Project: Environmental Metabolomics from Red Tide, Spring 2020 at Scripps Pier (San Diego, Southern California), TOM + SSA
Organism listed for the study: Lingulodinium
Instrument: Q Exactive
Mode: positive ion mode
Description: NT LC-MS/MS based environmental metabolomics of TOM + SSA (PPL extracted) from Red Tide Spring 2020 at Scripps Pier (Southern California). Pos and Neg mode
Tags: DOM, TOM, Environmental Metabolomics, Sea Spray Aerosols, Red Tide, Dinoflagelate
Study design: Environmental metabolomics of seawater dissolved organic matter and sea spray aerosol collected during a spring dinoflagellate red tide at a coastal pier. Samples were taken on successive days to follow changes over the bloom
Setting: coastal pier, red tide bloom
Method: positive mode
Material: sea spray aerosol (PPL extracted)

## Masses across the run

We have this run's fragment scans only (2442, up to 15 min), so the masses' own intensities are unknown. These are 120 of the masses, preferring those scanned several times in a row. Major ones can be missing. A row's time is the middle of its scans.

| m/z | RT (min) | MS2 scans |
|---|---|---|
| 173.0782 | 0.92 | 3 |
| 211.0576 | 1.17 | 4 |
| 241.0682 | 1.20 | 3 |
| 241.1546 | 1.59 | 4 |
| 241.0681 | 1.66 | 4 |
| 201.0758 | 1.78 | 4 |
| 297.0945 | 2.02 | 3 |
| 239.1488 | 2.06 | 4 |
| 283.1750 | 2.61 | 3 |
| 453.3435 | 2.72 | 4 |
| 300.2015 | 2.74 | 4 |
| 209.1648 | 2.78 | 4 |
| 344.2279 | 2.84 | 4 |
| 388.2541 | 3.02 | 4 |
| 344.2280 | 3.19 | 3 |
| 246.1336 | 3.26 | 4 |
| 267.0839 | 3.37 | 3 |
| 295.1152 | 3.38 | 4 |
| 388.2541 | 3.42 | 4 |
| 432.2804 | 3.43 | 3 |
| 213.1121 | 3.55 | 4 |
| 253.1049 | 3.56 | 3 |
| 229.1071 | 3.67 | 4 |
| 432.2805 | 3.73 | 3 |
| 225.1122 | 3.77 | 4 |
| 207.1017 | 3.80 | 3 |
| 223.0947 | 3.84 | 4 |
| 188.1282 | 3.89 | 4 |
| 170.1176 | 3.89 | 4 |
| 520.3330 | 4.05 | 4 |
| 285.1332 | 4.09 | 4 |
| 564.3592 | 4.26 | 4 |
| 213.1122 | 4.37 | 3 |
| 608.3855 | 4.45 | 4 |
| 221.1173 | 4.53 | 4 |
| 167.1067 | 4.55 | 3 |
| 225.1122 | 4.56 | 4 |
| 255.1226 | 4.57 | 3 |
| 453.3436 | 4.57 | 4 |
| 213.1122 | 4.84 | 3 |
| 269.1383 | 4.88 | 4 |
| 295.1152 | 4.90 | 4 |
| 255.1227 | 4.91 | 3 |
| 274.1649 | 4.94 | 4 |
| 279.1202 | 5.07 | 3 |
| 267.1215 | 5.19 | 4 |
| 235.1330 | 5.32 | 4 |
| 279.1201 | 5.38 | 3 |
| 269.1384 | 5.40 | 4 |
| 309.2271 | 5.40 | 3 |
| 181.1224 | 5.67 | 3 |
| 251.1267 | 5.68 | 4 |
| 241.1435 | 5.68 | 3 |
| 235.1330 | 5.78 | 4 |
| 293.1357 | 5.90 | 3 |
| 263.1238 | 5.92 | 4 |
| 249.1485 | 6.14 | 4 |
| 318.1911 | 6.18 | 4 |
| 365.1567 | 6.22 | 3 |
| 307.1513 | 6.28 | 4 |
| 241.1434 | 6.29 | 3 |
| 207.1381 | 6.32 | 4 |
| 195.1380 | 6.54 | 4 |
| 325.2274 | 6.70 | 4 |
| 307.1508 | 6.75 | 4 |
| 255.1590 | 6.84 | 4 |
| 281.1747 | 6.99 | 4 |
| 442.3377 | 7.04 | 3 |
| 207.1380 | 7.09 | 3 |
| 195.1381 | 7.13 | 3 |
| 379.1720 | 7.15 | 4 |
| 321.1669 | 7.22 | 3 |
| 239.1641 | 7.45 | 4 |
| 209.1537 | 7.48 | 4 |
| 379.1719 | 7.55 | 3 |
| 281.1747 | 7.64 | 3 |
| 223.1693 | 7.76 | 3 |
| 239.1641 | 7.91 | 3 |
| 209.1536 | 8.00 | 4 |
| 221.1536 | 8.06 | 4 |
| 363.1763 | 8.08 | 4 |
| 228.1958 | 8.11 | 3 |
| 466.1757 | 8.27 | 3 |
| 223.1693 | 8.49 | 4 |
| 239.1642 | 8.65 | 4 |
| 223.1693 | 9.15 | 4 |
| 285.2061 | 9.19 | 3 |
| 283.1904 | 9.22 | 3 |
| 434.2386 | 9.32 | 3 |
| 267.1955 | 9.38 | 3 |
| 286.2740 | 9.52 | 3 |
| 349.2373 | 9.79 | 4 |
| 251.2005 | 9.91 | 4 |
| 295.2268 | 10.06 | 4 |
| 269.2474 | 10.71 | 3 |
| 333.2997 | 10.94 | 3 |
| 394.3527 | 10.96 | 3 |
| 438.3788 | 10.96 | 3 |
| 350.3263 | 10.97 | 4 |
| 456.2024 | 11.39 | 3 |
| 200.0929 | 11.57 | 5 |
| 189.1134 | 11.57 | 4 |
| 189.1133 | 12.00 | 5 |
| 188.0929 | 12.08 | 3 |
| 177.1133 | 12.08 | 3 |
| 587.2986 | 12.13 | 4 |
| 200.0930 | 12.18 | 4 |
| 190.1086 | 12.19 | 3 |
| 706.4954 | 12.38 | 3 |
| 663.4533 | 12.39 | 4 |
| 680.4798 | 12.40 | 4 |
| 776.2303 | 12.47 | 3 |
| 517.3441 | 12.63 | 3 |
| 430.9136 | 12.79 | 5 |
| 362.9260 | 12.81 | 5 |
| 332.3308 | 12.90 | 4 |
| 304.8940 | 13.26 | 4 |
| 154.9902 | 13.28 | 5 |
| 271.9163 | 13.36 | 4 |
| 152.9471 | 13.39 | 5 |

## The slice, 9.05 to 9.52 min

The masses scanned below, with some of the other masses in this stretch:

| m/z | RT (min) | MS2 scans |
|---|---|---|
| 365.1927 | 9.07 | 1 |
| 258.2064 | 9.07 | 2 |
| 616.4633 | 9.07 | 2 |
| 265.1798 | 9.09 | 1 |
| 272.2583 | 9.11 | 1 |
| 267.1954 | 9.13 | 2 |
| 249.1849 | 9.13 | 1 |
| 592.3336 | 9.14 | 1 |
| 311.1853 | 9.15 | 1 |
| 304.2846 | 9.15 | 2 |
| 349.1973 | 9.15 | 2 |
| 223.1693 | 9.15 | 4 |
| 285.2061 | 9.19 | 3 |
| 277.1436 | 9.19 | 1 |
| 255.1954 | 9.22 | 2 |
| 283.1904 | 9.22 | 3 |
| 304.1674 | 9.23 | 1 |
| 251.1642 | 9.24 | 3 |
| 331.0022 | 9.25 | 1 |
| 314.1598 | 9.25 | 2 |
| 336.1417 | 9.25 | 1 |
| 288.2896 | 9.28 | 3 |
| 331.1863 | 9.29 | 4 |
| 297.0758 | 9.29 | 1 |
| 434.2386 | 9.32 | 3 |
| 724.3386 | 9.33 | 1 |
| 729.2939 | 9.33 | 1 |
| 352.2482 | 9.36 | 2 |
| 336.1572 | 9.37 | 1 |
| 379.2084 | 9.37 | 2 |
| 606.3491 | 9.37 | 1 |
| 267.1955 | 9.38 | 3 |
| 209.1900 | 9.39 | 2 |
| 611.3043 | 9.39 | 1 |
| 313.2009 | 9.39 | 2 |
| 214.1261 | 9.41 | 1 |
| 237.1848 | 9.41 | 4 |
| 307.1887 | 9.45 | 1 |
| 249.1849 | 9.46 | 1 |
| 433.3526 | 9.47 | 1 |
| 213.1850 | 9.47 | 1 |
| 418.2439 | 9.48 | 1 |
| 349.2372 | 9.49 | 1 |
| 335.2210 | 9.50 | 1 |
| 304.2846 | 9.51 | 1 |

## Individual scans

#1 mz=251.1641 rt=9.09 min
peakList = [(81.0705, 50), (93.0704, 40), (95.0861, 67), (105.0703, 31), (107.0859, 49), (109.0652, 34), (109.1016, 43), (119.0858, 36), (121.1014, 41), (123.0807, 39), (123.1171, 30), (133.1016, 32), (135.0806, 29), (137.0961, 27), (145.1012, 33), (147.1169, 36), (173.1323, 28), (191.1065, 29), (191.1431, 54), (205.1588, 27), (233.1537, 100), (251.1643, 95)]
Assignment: Ion formula C15H23O3+; adduct and structure open.
Annotated peaks:
  81.0705 C6H9+
  93.0704 C7H9+
  95.0861 C7H11+
  105.0703 C8H9+
  107.0859 C8H11+
  109.0652 C7H9O+
  109.1016 C8H13+
  119.0858 C9H11+
  123.1171 C9H15+
  133.1016 C10H13+
  137.0961 C9H13O+
  145.1012 C11H13+
  147.1169 C11H15+
  173.1323 C13H17+
  191.1065 C12H15O2+
  191.1431 C13H19O+
  205.1588 C14H21O+
  233.1537 C15H21O2+
  251.1643 C15H23O3+ (precursor)

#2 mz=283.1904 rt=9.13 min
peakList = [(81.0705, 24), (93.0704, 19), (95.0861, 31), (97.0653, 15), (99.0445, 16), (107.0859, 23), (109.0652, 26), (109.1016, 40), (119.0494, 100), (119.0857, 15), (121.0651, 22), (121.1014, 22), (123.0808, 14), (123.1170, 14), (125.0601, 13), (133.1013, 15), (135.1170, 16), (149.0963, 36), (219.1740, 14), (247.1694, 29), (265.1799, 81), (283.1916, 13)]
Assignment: C16H27O4+; most likely C16H26O4 as [M+H]+. No structure assigned.
Annotated peaks:
  81.0705 C6H9+
  93.0704 C7H9+
  95.0861 C7H11+
  97.0653 C6H9O+
  99.0445 C5H7O2+
  107.0859 C8H11+
  109.0652 C7H9O+
  109.1016 C8H13+
  119.0494 C8H7O+
  119.0857 C9H11+
  121.0651 C8H9O+
  123.1170 C9H15+
  125.0601 C7H9O2+
  133.1013 C10H13+
  135.1170 C10H15+
  149.0963 C10H13O+
  219.1740 C15H23O+
  247.1694 C16H23O2+
  265.1799 C16H25O3+
  283.1916 C16H27O4+ (precursor)

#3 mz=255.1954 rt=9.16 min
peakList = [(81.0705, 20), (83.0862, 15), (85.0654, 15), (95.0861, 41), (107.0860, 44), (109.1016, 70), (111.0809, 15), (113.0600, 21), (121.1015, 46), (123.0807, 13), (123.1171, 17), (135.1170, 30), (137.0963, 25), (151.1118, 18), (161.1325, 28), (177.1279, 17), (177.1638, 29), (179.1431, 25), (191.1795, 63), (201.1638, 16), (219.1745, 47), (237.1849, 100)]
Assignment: Ion formula C15H27O3+; adduct and structure open.
Annotated peaks:
  81.0705 C6H9+
  83.0862 C6H11+
  85.0654 C5H9O+
  95.0861 C7H11+
  107.0860 C8H11+
  109.1016 C8H13+
  111.0809 C7H11O+
  113.0600 C6H9O2+
  123.1171 C9H15+
  135.1170 C10H15+
  137.0963 C9H13O+
  151.1118 C10H15O+
  161.1325 C12H17+
  177.1279 C12H17O+
  177.1638 C13H21+
  179.1431 C12H19O+
  191.1795 C14H23+
  201.1638 C15H21+
  219.1745 C15H23O+
  237.1849 C15H25O2+

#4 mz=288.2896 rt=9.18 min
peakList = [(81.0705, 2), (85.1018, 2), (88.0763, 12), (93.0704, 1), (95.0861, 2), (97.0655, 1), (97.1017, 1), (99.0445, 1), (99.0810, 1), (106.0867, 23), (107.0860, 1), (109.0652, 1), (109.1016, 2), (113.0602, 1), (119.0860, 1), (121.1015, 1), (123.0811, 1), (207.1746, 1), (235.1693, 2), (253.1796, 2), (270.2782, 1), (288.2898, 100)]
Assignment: Ion formula C17H38NO2+; adduct and structure open.
Annotated peaks:
  81.0705 C6H9+
  85.1018 C6H13+
  93.0704 C7H9+
  95.0861 C7H11+
  97.0655 C6H9O+
  97.1017 C7H13+
  99.0810 C6H11O+
  107.0860 C8H11+
  109.1016 C8H13+
  288.2898 C17H38NO2+ (precursor)

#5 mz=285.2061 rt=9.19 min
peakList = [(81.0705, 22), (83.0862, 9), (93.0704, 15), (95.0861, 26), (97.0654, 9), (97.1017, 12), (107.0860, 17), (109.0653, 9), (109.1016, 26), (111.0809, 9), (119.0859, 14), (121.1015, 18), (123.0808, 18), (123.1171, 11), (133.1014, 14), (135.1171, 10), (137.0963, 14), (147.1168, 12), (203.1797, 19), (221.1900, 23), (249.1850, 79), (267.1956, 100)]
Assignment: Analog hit: 3-(5,6-dihydroxyheptyl)-4-methyl-2H-furan-5-one | CC1=C(CCCCC(O)C(C)O)COC1=O | [M+H]+ | delta +56.0626 | +C4H8. 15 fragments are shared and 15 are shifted. So [M+H]+ of C16H28O4. The link is tentative.
Annotated peaks:
  81.0705 C6H9+
  93.0704 C7H9+
  95.0861 C7H11+
  97.0654 C6H9O+
  97.1017 C7H13+
  107.0860 C8H11+
  109.0653 C7H9O+
  109.1016 C8H13+
  111.0809 C7H11O+
  119.0859 C9H11+
  123.1171 C9H15+
  133.1014 C10H13+
  135.1171 C10H15+
  137.0963 C9H13O+
  147.1168 C11H15+
  203.1797 C15H23+
  221.1900 C15H25O+
  249.1850 C16H25O2+
  267.1956 C16H27O3+

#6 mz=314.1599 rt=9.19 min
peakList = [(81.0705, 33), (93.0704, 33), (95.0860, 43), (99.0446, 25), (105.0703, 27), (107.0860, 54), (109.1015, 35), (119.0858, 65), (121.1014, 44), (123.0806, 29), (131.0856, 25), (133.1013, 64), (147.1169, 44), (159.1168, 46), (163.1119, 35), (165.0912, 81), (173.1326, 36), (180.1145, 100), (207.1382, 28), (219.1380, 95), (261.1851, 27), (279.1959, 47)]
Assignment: C15H24NO6+; most likely C15H20O6 as [M+NH4]+. No structure assigned. This scan alone may not settle the call.
Annotated peaks:
  81.0705 C6H9+
  93.0704 C7H9+
  95.0860 C7H11+
  99.0446 C5H7O2+
  105.0703 C8H9+
  107.0860 C8H11+
  109.1015 C8H13+
  119.0858 C9H11+
  131.0856 C10H11+
  133.1013 C10H13+
  147.1169 C11H15+
  159.1168 C12H15+
  163.1119 C11H15O+
  165.0912 C10H13O2+
  173.1326 C13H17+
  180.1145 C11H16O2+•
  207.1382 C13H19O2+
  219.1380 C14H19O2+

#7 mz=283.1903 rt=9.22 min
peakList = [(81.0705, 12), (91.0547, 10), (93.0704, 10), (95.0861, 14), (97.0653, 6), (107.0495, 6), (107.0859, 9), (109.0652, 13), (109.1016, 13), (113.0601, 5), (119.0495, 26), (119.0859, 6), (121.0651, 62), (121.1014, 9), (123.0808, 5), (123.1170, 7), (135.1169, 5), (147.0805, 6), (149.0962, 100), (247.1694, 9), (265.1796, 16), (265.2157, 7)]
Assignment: Ion formula C16H27O4+; adduct and structure open.
Annotated peaks:
  81.0705 C6H9+
  91.0547 C7H7+
  93.0704 C7H9+
  95.0861 C7H11+
  97.0653 C6H9O+
  107.0495 C7H7O+
  107.0859 C8H11+
  109.0652 C7H9O+
  109.1016 C8H13+
  113.0601 C6H9O2+
  119.0495 C8H7O+
  119.0859 C9H11+
  121.0651 C8H9O+
  123.1170 C9H15+
  135.1169 C10H15+
  147.0805 C10H11O+
  149.0962 C10H13O+
  247.1694 C16H23O2+
  265.1796 C16H25O3+

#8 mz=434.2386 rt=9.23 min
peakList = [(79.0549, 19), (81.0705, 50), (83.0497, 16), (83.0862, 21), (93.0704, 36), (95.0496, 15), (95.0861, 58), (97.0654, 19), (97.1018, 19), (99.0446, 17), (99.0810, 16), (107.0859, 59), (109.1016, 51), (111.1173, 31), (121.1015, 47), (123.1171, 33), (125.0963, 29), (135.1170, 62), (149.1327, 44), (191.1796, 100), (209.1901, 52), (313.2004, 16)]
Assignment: Tentative formulas, best first: C20H36NO9+ 0.88. The first would be C20H32O9 as [M+NH4]+. Under C20H36NO9+: assigned product ions: 209.1901 C14H25O+, 191.1796 C14H23+, 149.1327 C11H17+, 135.1170 C10H15+, 125.0963 C8H13O+, 123.1171 C9H15+, 111.1173 C8H15+, 109.1016 C8H13+, 107.0859 C8H11+, 99.0810 C6H11O+, 99.0446 C5H7O2+, 97.1018 C7H13+, 97.0654 C6H9O+, 95.0861 C7H11+, 95.0496 C6H7O+, 93.0704 C7H9+, 83.0862 C6H11+, 83.0497 C5H7O+, 81.0705 C6H9+, 79.0549 C6H7+.

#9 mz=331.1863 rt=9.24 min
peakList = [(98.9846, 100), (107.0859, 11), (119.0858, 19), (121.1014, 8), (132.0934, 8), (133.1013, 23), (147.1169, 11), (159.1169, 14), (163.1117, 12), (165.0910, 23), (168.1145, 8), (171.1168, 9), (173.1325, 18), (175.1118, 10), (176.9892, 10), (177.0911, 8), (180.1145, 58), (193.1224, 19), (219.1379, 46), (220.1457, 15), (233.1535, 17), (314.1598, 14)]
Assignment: Best ion formula, uncertain: C15H27N2O6+. This ion alone may not settle the call.
Annotated peaks:
  107.0859 C8H11+
  119.0858 C9H11+
  133.1013 C10H13+
  147.1169 C11H15+
  159.1169 C12H15+
  163.1117 C11H15O+
  165.0910 C10H13O2+
  171.1168 C13H15+
  173.1325 C13H17+
  175.1118 C12H15O+
  177.0911 C11H13O2+
  180.1145 C11H16O2+•
  193.1224 C12H17O2+
  219.1379 C14H19O2+
  220.1457 C14H20O2+•
  314.1598 C15H24NO6+

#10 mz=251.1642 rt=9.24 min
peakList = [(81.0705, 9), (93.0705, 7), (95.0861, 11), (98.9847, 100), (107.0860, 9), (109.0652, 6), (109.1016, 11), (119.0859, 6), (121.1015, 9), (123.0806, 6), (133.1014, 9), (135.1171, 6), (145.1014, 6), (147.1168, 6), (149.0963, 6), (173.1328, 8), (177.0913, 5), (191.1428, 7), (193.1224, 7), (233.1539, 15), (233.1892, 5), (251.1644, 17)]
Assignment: Ion formula C15H23O3+; adduct and structure open. Much of the strong signal is not assigned to this ion.

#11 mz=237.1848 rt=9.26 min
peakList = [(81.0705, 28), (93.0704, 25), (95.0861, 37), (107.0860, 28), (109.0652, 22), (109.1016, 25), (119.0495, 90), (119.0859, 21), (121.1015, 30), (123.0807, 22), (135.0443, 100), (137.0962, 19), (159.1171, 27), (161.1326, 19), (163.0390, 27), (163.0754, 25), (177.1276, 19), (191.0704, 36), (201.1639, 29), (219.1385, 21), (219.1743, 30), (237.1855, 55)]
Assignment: C15H25O2+; most likely C15H24O2 as [M+H]+. No structure assigned.
Annotated peaks:
  81.0705 C6H9+
  93.0704 C7H9+
  95.0861 C7H11+
  107.0860 C8H11+
  109.0652 C7H9O+
  109.1016 C8H13+
  119.0495 C8H7O+
  119.0859 C9H11+
  137.0962 C9H13O+
  159.1171 C12H15+
  161.1326 C12H17+
  177.1276 C12H17O+
  201.1639 C15H21+
  219.1743 C15H23O+
  237.1855 C15H25O2+ (precursor)

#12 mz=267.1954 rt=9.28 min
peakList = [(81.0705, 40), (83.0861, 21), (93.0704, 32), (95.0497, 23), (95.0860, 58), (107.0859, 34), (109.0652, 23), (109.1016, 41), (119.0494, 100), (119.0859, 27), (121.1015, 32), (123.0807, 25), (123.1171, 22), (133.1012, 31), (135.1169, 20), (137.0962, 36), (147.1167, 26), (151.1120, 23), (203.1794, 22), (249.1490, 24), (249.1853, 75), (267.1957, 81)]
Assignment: Ion formula C16H27O3+; adduct and structure open.
Annotated peaks:
  81.0705 C6H9+
  83.0861 C6H11+
  93.0704 C7H9+
  95.0497 C6H7O+
  95.0860 C7H11+
  107.0859 C8H11+
  109.0652 C7H9O+
  109.1016 C8H13+
  119.0494 C8H7O+
  119.0859 C9H11+
  123.1171 C9H15+
  133.1012 C10H13+
  135.1169 C10H15+
  137.0962 C9H13O+
  147.1167 C11H15+
  151.1120 C10H15O+
  203.1794 C15H23+
  249.1853 C16H25O2+
  267.1957 C16H27O3+ (precursor)

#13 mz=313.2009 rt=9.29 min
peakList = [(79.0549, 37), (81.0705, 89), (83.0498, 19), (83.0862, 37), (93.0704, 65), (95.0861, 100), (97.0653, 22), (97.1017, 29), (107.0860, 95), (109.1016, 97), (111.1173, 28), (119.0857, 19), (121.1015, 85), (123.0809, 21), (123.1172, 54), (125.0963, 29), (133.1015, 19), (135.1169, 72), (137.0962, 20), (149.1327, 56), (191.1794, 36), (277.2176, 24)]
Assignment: Best ion formula, uncertain: C17H29O5+.
Annotated peaks:
  79.0549 C6H7+
  81.0705 C6H9+
  83.0498 C5H7O+
  83.0862 C6H11+
  93.0704 C7H9+
  95.0861 C7H11+
  97.0653 C6H9O+
  97.1017 C7H13+
  107.0860 C8H11+
  109.1016 C8H13+
  111.1173 C8H15+
  119.0857 C9H11+
  123.1172 C9H15+
  125.0963 C8H13O+
  133.1015 C10H13+
  135.1169 C10H15+
  137.0962 C9H13O+
  149.1327 C11H17+
  191.1794 C14H23+

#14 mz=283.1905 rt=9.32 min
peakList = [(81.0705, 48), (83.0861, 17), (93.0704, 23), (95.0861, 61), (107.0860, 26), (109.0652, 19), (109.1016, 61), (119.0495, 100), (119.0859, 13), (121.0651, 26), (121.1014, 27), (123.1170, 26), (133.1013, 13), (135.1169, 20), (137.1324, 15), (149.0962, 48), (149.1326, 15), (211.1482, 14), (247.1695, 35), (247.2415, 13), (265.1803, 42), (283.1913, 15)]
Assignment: C16H27O4+; most likely C16H26O4 as [M+H]+. No structure assigned.
Annotated peaks:
  81.0705 C6H9+
  83.0861 C6H11+
  93.0704 C7H9+
  95.0861 C7H11+
  107.0860 C8H11+
  109.0652 C7H9O+
  109.1016 C8H13+
  119.0495 C8H7O+
  119.0859 C9H11+
  121.0651 C8H9O+
  123.1170 C9H15+
  133.1013 C10H13+
  135.1169 C10H15+
  137.1324 C10H17+
  149.0962 C10H13O+
  149.1326 C11H17+
  211.1482 C16H19+
  247.1695 C16H23O2+
  265.1803 C16H25O3+
  283.1913 C16H27O4+ (precursor)

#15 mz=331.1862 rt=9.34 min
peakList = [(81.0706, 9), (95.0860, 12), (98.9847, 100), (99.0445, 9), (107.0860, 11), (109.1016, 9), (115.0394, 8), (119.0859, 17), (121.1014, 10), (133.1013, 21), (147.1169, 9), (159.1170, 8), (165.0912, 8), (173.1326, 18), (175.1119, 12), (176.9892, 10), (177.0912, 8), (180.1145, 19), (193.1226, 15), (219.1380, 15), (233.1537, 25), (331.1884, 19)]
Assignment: Best ion formula, uncertain: C15H27N2O6+. This ion alone may not settle the call.
Annotated peaks:
  81.0706 C6H9+
  95.0860 C7H11+
  99.0445 C5H7O2+
  107.0860 C8H11+
  109.1016 C8H13+
  115.0394 C5H7O3+
  119.0859 C9H11+
  133.1013 C10H13+
  147.1169 C11H15+
  159.1170 C12H15+
  165.0912 C10H13O2+
  173.1326 C13H17+
  175.1119 C12H15O+
  177.0912 C11H13O2+
  180.1145 C11H16O2+•
  193.1226 C12H17O2+
  219.1380 C14H19O2+
  331.1884 C15H27N2O6+ (precursor)

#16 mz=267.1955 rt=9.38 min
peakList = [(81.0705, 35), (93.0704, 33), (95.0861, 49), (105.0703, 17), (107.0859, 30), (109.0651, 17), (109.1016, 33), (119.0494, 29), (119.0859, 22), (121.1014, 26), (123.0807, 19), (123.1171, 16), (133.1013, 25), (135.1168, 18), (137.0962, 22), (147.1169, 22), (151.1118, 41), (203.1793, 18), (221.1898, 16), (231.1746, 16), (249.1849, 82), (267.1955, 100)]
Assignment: Ion formula C16H27O3+; adduct and structure open.
Annotated peaks:
  81.0705 C6H9+
  93.0704 C7H9+
  95.0861 C7H11+
  105.0703 C8H9+
  107.0859 C8H11+
  109.0651 C7H9O+
  109.1016 C8H13+
  119.0494 C8H7O+
  119.0859 C9H11+
  123.1171 C9H15+
  133.1013 C10H13+
  135.1168 C10H15+
  137.0962 C9H13O+
  147.1169 C11H15+
  151.1118 C10H15O+
  203.1793 C15H23+
  221.1898 C15H25O+
  231.1746 C16H23O+
  249.1849 C16H25O2+
  267.1955 C16H27O3+ (precursor)

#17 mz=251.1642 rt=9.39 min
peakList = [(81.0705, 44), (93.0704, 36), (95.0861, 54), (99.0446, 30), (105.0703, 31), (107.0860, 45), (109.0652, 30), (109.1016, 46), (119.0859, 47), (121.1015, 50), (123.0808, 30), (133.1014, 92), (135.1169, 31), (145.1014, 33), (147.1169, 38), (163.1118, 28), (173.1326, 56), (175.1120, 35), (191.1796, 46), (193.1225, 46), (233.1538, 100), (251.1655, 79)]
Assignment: C15H23O3+; most likely C15H22O3 as [M+H]+. No structure assigned.
Annotated peaks:
  81.0705 C6H9+
  93.0704 C7H9+
  95.0861 C7H11+
  99.0446 C5H7O2+
  105.0703 C8H9+
  107.0860 C8H11+
  109.0652 C7H9O+
  109.1016 C8H13+
  119.0859 C9H11+
  133.1014 C10H13+
  135.1169 C10H15+
  145.1014 C11H13+
  147.1169 C11H15+
  163.1118 C11H15O+
  173.1326 C13H17+
  175.1120 C12H15O+
  193.1225 C12H17O2+
  233.1538 C15H21O2+
  251.1655 C15H23O3+ (precursor)

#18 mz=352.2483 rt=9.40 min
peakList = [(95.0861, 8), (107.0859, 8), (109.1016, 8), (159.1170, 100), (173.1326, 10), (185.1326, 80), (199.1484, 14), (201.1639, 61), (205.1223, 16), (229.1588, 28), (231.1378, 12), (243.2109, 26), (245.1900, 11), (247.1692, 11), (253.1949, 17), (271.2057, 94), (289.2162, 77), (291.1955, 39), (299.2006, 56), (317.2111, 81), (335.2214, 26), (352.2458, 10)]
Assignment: C20H34NO4+; most likely C20H30O4 as [M+NH4]+. No structure assigned.
Annotated peaks:
  95.0861 C7H11+
  107.0859 C8H11+
  109.1016 C8H13+
  159.1170 C12H15+
  173.1326 C13H17+
  185.1326 C14H17+
  201.1639 C15H21+
  205.1223 C13H17O2+
  243.2109 C18H27+
  245.1900 C17H25O+
  247.1692 C16H23O2+
  253.1949 C19H25+
  271.2057 C19H27O+
  289.2162 C19H29O2+
  291.1955 C18H27O3+
  299.2006 C20H27O2+
  317.2111 C20H29O3+
  335.2214 C20H31O4+
  352.2458 C20H34NO4+ (precursor)

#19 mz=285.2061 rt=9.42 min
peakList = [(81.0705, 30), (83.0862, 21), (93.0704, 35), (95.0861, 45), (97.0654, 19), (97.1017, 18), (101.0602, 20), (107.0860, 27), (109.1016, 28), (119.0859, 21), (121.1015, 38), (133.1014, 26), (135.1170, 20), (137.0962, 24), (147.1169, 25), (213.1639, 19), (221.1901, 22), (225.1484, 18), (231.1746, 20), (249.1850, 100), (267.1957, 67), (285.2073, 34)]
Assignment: Ion formula C16H29O4+; adduct and structure open.
Annotated peaks:
  81.0705 C6H9+
  83.0862 C6H11+
  93.0704 C7H9+
  95.0861 C7H11+
  97.0654 C6H9O+
  97.1017 C7H13+
  101.0602 C5H9O2+
  107.0860 C8H11+
  109.1016 C8H13+
  119.0859 C9H11+
  133.1014 C10H13+
  135.1170 C10H15+
  137.0962 C9H13O+
  147.1169 C11H15+
  213.1639 C16H21+
  221.1901 C15H25O+
  225.1484 C13H21O3+
  231.1746 C16H23O+
  249.1850 C16H25O2+
  267.1957 C16H27O3+
  285.2073 C16H29O4+ (precursor)

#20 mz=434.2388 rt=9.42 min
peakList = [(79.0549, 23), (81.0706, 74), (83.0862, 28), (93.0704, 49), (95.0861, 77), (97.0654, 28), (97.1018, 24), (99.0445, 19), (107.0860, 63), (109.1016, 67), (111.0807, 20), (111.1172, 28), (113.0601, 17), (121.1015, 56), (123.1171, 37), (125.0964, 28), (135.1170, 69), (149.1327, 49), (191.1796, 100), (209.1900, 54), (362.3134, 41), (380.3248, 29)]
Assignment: Tentative formulas, best first: C20H36NO9+ 0.74. The first would be C20H32O9 as [M+NH4]+. Under C20H36NO9+: assigned ions: 209.1900 C14H25O+, 191.1796 C14H23+, 149.1327 C11H17+, 135.1170 C10H15+, 125.0964 C8H13O+, 123.1171 C9H15+, 113.0601 C6H9O2+, 111.1172 C8H15+, 111.0807 C7H11O+, 109.1016 C8H13+, 107.0860 C8H11+, 99.0445 C5H7O2+, 97.1018 C7H13+, 97.0654 C6H9O+, 95.0861 C7H11+, 93.0704 C7H9+, 83.0862 C6H11+, 81.0706 C6H9+, 79.0549 C6H7+.

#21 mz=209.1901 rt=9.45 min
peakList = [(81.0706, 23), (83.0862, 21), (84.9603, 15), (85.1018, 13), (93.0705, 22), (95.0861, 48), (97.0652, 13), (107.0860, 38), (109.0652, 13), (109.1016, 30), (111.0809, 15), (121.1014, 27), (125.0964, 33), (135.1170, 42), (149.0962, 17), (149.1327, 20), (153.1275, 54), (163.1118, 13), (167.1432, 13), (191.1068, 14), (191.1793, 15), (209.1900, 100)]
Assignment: Ion formula C14H25O+; adduct and structure open.
Annotated peaks:
  81.0706 C6H9+
  83.0862 C6H11+
  85.1018 C6H13+
  93.0705 C7H9+
  95.0861 C7H11+
  97.0652 C6H9O+
  107.0860 C8H11+
  109.0652 C7H9O+
  109.1016 C8H13+
  111.0809 C7H11O+
  125.0964 C8H13O+
  135.1170 C10H15+
  149.1327 C11H17+
  153.1275 C10H17O+
  167.1432 C11H19O+
  191.1793 C14H23+
  209.1900 C14H25O+ (precursor)

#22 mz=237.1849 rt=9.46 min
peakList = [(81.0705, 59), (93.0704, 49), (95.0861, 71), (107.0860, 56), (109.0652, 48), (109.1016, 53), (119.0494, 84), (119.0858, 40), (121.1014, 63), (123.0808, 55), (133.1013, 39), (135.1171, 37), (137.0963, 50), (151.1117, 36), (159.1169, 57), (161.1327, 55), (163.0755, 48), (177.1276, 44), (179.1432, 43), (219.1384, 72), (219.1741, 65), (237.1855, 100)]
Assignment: C15H25O2+; most likely C15H24O2 as [M+H]+. No structure assigned.
Annotated peaks:
  81.0705 C6H9+
  93.0704 C7H9+
  95.0861 C7H11+
  107.0860 C8H11+
  109.0652 C7H9O+
  109.1016 C8H13+
  119.0494 C8H7O+
  119.0858 C9H11+
  133.1013 C10H13+
  135.1171 C10H15+
  137.0963 C9H13O+
  151.1117 C10H15O+
  159.1169 C12H15+
  161.1327 C12H17+
  177.1276 C12H17O+
  179.1432 C12H19O+
  219.1741 C15H23O+
  237.1855 C15H25O2+ (precursor)

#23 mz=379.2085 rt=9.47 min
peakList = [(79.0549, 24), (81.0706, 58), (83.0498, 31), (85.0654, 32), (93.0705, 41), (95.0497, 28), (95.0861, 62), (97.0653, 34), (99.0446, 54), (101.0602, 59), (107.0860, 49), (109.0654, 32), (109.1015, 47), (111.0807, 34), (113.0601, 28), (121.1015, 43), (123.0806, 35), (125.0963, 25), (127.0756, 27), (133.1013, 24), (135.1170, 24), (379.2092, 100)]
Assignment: Best ion formula, uncertain: C19H32NaO6+. This ion alone may not settle the call.
Annotated peaks:
  79.0549 C6H7+
  81.0706 C6H9+
  83.0498 C5H7O+
  85.0654 C5H9O+
  93.0705 C7H9+
  95.0497 C6H7O+
  95.0861 C7H11+
  97.0653 C6H9O+
  99.0446 C5H7O2+
  101.0602 C5H9O2+
  107.0860 C8H11+
  109.0654 C7H9O+
  109.1015 C8H13+
  111.0807 C7H11O+
  113.0601 C6H9O2+
  125.0963 C8H13O+
  127.0756 C7H11O2+
  133.1013 C10H13+
  135.1170 C10H15+
  379.2092 C19H32NaO6+ (precursor)

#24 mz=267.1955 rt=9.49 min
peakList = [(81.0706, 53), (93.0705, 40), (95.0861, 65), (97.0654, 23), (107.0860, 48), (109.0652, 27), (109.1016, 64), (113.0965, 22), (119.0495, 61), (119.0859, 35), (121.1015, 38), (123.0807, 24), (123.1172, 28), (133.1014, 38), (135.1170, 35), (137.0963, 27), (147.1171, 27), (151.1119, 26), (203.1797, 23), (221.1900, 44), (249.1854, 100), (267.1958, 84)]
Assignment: Ion formula C16H27O3+; adduct and structure open.
Annotated peaks:
  81.0706 C6H9+
  93.0705 C7H9+
  95.0861 C7H11+
  97.0654 C6H9O+
  107.0860 C8H11+
  109.0652 C7H9O+
  109.1016 C8H13+
  113.0965 C7H13O+
  119.0495 C8H7O+
  119.0859 C9H11+
  123.1172 C9H15+
  133.1014 C10H13+
  135.1170 C10H15+
  137.0963 C9H13O+
  147.1171 C11H15+
  151.1119 C10H15O+
  203.1797 C15H23+
  221.1900 C15H25O+
  249.1854 C16H25O2+
  267.1958 C16H27O3+ (precursor)

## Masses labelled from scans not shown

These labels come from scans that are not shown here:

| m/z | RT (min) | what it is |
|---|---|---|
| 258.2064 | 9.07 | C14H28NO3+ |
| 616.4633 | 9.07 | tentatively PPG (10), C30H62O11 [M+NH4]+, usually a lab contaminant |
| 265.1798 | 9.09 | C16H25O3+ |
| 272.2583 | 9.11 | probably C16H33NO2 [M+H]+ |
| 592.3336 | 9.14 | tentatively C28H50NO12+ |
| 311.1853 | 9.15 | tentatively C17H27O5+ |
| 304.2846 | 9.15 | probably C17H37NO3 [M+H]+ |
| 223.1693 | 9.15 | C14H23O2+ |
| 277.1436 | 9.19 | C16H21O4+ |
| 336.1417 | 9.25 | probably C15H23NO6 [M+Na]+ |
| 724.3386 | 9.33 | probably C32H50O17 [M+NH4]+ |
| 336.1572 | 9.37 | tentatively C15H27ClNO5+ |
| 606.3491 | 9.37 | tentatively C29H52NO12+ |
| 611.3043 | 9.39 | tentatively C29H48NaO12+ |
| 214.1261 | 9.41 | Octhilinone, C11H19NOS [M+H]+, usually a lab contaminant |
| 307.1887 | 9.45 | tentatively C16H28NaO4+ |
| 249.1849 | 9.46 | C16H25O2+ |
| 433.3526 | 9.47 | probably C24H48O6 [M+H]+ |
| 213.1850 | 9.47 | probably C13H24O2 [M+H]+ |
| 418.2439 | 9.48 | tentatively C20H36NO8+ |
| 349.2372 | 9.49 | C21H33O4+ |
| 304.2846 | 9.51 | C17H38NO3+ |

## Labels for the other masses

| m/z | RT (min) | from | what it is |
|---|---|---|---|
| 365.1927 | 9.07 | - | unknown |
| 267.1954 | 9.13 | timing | probably [M+H-H2O]+ of the molecule that gives 285.2061 (C16H28O4) |
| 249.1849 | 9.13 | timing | probably [M+H-2H2O]+ of the molecule that gives 285.2061 (C16H28O4) |
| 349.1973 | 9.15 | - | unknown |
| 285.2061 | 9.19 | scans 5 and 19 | probably C16H28O4 [M+H]+ |
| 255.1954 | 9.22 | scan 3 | C15H27O3+ |
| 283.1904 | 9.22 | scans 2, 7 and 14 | probably C16H26O4 [M+H]+ |
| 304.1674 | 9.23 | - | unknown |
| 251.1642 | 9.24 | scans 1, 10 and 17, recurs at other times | probably C15H22O3 [M+H]+ (perhaps background, or a peak's tail) |
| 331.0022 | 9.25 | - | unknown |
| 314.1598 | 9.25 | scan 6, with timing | probably [M+H]+ of the molecule that gives 336.1417 (C15H23NO6) |
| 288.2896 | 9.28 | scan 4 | C17H38NO2+ |
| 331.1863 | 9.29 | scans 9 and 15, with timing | probably [M+NH4]+ of the molecule that gives 336.1417 (C15H23NO6) |
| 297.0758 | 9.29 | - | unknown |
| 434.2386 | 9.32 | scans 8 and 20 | unknown |
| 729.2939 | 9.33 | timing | probably [M+Na]+ of the molecule that gives 724.3386 (C32H50O17) |
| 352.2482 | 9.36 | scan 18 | probably C20H30O4 [M+NH4]+ |
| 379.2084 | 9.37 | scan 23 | tentatively C19H32NaO6+ |
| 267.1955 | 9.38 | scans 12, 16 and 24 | C16H27O3+ |
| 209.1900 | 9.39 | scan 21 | C14H25O+ |
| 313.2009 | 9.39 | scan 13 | tentatively C17H29O5+ |
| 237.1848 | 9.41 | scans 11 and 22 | probably C15H24O2 [M+H]+ |
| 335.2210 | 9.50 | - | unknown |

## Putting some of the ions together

- At 9.19 min, 3 masses probably come from one molecule, C16H28O4: 285.2061 [M+H]+, 267.1954 [M+H-H2O]+ and 249.1849 [M+H-2H2O]+.
- At 9.25 min, 3 masses probably come from one molecule, C15H23NO6: 336.1417 [M+Na]+, 314.1598 [M+H]+ and 331.1863 [M+NH4]+.
- At 9.33 min, 2 masses probably come from one molecule, C32H50O17: 724.3386 [M+NH4]+ and 729.2939 [M+Na]+.